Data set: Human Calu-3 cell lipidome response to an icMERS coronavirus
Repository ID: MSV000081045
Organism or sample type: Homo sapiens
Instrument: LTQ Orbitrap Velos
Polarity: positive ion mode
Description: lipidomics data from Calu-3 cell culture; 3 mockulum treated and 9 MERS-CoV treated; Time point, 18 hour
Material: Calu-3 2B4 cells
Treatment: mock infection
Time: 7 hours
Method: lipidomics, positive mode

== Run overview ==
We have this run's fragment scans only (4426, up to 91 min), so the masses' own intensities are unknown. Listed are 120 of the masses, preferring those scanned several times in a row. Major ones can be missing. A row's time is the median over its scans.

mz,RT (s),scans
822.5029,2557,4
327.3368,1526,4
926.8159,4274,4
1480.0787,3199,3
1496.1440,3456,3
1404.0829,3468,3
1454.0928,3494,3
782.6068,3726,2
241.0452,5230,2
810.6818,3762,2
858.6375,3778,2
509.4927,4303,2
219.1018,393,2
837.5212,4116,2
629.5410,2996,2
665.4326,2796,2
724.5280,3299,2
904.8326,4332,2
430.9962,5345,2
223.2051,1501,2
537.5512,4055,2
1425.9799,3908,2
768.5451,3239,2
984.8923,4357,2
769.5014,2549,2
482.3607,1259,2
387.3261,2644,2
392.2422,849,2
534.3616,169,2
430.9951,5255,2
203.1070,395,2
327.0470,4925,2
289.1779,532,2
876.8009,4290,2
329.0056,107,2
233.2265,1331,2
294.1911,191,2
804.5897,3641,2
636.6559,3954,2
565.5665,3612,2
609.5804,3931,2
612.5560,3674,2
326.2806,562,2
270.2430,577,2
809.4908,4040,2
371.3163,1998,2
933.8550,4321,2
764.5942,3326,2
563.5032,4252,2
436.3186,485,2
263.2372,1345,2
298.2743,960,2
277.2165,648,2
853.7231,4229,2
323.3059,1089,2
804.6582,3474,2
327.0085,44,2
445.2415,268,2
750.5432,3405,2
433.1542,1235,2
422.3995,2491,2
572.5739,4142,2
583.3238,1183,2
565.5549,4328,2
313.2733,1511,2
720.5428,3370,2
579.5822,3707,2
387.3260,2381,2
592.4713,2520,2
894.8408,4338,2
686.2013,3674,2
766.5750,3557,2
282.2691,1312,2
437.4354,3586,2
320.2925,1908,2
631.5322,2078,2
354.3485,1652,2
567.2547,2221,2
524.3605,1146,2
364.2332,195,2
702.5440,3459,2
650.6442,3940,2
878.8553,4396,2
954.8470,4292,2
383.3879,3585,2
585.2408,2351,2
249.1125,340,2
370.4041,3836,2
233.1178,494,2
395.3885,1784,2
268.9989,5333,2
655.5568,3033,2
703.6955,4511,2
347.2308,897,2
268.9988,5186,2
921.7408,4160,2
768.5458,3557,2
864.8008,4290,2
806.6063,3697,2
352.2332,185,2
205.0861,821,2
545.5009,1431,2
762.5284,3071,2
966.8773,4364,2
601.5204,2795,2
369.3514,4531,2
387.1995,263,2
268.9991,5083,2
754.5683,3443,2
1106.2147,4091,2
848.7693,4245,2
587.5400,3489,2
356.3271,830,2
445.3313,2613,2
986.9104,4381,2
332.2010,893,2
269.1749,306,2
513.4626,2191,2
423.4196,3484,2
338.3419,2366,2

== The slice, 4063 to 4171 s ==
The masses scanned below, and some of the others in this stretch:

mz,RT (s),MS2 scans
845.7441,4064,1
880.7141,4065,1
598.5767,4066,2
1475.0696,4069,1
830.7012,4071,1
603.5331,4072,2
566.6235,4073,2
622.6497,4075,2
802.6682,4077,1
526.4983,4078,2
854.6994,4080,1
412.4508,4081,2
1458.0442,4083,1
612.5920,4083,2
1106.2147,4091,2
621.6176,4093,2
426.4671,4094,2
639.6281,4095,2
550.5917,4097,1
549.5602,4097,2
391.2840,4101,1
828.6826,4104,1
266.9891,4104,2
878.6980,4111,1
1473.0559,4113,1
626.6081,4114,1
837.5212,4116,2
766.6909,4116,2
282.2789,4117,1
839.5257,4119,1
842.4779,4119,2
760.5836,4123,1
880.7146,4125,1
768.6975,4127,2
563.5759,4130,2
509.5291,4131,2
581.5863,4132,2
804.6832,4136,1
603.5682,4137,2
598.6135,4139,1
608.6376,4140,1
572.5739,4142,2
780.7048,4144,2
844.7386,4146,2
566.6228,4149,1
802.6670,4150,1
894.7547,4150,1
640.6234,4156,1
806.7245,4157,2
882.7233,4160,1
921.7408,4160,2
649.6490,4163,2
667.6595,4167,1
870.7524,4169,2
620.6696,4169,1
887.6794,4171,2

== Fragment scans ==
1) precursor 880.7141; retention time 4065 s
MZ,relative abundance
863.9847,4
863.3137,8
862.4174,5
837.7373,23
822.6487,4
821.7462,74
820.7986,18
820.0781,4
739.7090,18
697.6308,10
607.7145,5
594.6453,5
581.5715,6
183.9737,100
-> Ion formula C50H100NNaO7P+; adduct and structure open. Another ion of the same compound would help confirm this.

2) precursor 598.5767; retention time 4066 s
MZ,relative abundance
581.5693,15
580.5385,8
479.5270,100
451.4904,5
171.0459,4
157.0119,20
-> Best ion formula, uncertain: C37H76NO4+.

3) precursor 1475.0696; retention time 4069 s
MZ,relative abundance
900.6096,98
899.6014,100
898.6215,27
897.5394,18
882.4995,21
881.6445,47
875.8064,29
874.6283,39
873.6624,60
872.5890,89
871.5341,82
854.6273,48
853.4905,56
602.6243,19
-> Best ion formula, uncertain: C81H154NO17P2+. Much of the strong signal is not assigned to this ion.

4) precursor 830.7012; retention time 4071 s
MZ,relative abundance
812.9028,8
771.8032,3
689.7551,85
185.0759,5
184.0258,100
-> Best ion formula, uncertain: C48H97NO7P+. A better scan would help confirm this.

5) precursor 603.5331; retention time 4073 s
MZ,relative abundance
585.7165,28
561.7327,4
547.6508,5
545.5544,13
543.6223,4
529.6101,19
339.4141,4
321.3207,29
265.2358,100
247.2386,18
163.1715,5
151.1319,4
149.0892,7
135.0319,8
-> Ion formula C39H71O4+; adduct and structure open. A better scan would help confirm this.

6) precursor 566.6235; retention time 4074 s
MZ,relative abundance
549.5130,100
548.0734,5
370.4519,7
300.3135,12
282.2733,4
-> Best ion formula, uncertain: C38H80NO+. A better scan would help confirm this. Much of the strong signal is not assigned to this ion.

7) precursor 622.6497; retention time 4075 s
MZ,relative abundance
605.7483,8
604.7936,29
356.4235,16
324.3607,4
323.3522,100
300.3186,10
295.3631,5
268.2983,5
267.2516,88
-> Best ion formula, uncertain: C41H84NO2+. A better scan would help confirm this.

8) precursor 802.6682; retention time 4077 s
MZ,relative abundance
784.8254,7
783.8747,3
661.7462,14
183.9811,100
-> Best ion formula, uncertain: C46H93NO7P+. A better scan would help confirm this.

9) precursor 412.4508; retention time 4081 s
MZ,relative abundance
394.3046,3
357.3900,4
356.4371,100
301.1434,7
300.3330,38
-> Ion formula C27H58NO+; adduct and structure open. A better scan would help confirm this.

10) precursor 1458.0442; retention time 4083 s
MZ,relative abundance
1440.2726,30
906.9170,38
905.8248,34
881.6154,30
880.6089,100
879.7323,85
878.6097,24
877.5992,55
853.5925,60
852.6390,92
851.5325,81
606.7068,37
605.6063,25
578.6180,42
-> Best ion formula, uncertain: C81H151O17P2+. Another ion of the same compound would help confirm this. Much of the strong signal is not assigned to this ion.

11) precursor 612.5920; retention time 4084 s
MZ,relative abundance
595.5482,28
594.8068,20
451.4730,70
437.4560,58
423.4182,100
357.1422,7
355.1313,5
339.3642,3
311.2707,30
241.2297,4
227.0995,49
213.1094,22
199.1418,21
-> Best ion formula, uncertain: C38H78NO4+.

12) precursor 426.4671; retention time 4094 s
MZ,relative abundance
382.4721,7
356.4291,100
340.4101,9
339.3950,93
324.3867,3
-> Ion formula C28H60NO+; adduct and structure open. A better scan would help confirm this. Much of the strong signal is not assigned to this ion.

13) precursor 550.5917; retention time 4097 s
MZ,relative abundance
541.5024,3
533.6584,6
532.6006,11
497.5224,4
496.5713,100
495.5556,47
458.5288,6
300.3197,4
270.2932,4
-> Reads as inorganic or metal-containing ion.

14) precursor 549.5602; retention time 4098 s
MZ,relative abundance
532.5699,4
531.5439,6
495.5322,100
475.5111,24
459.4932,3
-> Best ion formula, uncertain: C37H73O2+. A better scan would help confirm this.

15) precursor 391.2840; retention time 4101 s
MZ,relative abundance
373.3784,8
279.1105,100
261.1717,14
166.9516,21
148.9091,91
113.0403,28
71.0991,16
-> Best ion formula, uncertain: C24H39O4+. A better scan would help confirm this. Much of the strong signal is not assigned to this ion.

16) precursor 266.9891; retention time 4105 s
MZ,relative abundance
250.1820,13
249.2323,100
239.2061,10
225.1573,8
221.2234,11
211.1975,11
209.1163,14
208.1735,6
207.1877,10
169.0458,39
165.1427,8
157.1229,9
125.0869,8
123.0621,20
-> Reads as inorganic or metal-containing ion. A better scan would help confirm this.

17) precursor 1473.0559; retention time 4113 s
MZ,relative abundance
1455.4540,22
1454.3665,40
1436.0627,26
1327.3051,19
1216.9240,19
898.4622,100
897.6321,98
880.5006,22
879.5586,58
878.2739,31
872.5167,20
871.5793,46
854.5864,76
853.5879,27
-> Best ion formula, uncertain: C81H152NO17P2+. A better scan would help confirm this. Much of the strong signal is not assigned to this ion.

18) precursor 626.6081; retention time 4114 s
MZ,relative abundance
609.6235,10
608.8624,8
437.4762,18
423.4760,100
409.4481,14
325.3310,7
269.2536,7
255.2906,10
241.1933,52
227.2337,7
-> Best ion formula, uncertain: C39H80NO4+. A better scan would help confirm this.

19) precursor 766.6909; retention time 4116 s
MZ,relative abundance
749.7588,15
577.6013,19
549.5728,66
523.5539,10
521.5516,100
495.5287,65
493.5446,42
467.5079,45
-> Ion formula C47H92NO6+; adduct and structure open. A better scan would help confirm this.

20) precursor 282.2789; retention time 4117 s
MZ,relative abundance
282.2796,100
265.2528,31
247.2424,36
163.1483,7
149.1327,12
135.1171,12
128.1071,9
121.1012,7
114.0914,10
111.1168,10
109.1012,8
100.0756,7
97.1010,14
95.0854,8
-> A weak lead: FA 18:1 amide, C18H35NO, [M+H]+.
Assigned peaks:
- 282.2796 C18H36NO+ precursor
- 265.2528 C18H33O+ loss of NH3
- 247.2424 C18H31+ loss of H2O + NH3
- 149.1327 C11H17+
- 135.1171 C10H15+
- 128.1071 C7H14NO+ loss of C11H22
- 121.1012 C9H13+
- 114.0914 C6H12NO+ loss of C12H24
- 111.1168 C8H15+ loss of C10H21NO
- 109.1012 C8H13+ loss of C10H23NO
- 100.0756 C5H10NO+ loss of C13H26
- 97.1010 C7H13+ loss of C11H23NO
- 95.0854 C7H11+ loss of C11H25NO

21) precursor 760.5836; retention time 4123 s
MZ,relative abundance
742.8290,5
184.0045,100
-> Ion formula C42H83NO8P+; adduct and structure open. A better scan would help confirm this.

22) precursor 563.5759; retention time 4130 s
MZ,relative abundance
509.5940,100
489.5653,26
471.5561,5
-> Reads as inorganic or metal-containing ion. A better scan would help confirm this.

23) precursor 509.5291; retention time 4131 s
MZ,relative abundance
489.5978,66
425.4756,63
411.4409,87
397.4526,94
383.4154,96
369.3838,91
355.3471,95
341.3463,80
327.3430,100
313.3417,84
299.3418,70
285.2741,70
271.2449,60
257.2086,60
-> Best ion formula, uncertain: C34H69O2+. A better scan would help confirm this. Much of the strong signal is not assigned to this ion.

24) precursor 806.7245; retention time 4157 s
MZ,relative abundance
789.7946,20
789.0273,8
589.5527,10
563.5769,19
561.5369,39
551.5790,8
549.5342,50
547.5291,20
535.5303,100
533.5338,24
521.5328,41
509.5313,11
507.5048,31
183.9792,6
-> Best ion formula, uncertain: C50H96NO6+.

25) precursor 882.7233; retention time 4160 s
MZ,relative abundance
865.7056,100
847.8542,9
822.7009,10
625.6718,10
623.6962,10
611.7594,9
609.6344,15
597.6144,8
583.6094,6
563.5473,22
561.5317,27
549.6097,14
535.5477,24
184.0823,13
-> Best ion formula, uncertain: C52H99NO7P+. The selected precursor is its M+2 isotope peak.

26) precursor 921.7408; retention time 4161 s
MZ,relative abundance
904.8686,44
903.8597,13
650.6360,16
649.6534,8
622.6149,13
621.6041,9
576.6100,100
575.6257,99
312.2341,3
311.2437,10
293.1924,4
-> Best ion formula, uncertain: C54H102N2O7P+. Another ion of the same compound would help confirm this.
Assigned peaks:
- 622.6149 C40H80NO3+
- 576.6100 C39H78NO+
- 575.6257 C39H79N2+

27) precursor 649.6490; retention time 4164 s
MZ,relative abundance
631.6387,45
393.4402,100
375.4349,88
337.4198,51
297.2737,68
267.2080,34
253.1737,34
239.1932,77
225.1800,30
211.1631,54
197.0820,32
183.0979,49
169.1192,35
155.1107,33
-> Best ion formula, uncertain: C43H85O3+. Another ion of the same compound would help confirm this. Much of the strong signal is not assigned to this ion.

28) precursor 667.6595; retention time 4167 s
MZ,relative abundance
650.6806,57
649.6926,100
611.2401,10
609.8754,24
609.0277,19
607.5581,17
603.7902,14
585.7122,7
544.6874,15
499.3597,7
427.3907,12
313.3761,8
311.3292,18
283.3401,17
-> Best ion formula, uncertain: C43H87O4+. A better scan would help confirm this.

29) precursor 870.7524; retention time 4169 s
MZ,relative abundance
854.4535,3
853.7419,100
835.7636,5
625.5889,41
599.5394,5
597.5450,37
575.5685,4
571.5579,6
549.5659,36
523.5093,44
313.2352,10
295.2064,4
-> Best ion formula, uncertain: C55H100NO6+. A better scan would help confirm this.

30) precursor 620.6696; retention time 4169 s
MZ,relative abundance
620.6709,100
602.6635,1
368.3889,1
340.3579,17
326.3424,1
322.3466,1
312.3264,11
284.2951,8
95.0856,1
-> Best ion formula, uncertain: C42H86NO+.
Assigned peaks:
- 620.6709 C42H86NO+ precursor
- 368.3889 C24H50NO+
- 340.3579 C22H46NO+
- 326.3424 C21H44NO+
- 312.3264 C20H42NO+
- 284.2951 C18H38NO+

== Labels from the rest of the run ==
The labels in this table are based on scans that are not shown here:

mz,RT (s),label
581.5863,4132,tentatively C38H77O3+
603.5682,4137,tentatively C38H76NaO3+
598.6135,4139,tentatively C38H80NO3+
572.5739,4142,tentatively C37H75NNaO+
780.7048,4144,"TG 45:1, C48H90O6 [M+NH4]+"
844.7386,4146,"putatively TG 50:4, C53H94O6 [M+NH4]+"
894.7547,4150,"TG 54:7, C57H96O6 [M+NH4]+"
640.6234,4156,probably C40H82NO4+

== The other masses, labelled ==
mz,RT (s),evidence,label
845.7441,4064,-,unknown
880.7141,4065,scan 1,probably C50H100NNaO7P+
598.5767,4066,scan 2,tentatively C37H76NO4+
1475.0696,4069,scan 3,tentatively C81H154NO17P2+ (the spectrum may be mixed)
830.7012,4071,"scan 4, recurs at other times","tentatively C48H97NO7P+ (perhaps background, or a peak's tail)"
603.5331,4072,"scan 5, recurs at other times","probably C39H71O4+ (perhaps background, or a peak's tail)"
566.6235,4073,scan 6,tentatively C38H80NO+ (the spectrum may be mixed)
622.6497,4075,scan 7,tentatively C41H84NO2+
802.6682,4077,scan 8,tentatively C46H93NO7P+
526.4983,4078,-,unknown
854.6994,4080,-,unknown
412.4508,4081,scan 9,probably C27H58NO+
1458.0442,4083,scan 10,tentatively C81H151O17P2+ (the spectrum may be mixed)
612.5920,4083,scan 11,tentatively C38H78NO4+
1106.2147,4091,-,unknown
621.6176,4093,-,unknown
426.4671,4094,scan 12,probably C28H60NO+ (the spectrum may be mixed)
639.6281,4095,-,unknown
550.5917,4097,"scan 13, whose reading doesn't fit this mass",unknown
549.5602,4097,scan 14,tentatively C37H73O2+
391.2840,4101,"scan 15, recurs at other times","tentatively C24H39O4+ (the spectrum may be mixed) (perhaps background, or a peak's tail)"
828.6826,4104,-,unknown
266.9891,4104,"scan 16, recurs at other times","probably an inorganic or metal-containing ion (perhaps background, or a peak's tail)"
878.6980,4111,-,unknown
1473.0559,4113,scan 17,tentatively C81H152NO17P2+ (the spectrum may be mixed)
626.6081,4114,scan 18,tentatively C39H80NO4+
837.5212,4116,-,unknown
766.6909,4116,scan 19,probably C47H92NO6+
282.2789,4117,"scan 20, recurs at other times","tentatively FA 18:1 amide, C18H35NO [M+H]+, usually a lab contaminant (perhaps background, or a peak's tail)"
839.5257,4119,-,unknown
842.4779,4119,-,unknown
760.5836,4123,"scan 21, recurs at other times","probably C42H83NO8P+ (perhaps background, or a peak's tail)"
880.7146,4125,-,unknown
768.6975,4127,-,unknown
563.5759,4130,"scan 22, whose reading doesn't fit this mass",unknown
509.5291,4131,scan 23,tentatively C34H69O2+ (the spectrum may be mixed)
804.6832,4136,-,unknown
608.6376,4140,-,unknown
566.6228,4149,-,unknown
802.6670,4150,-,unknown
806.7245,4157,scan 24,tentatively C50H96NO6+
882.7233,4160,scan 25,perhaps an isotope peak of C52H99NO7P+
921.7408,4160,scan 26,tentatively C54H102N2O7P+
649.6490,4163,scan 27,tentatively C43H85O3+ (the spectrum may be mixed)
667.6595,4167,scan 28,tentatively C43H87O4+
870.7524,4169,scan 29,tentatively C55H100NO6+
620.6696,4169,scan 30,tentatively C42H86NO+
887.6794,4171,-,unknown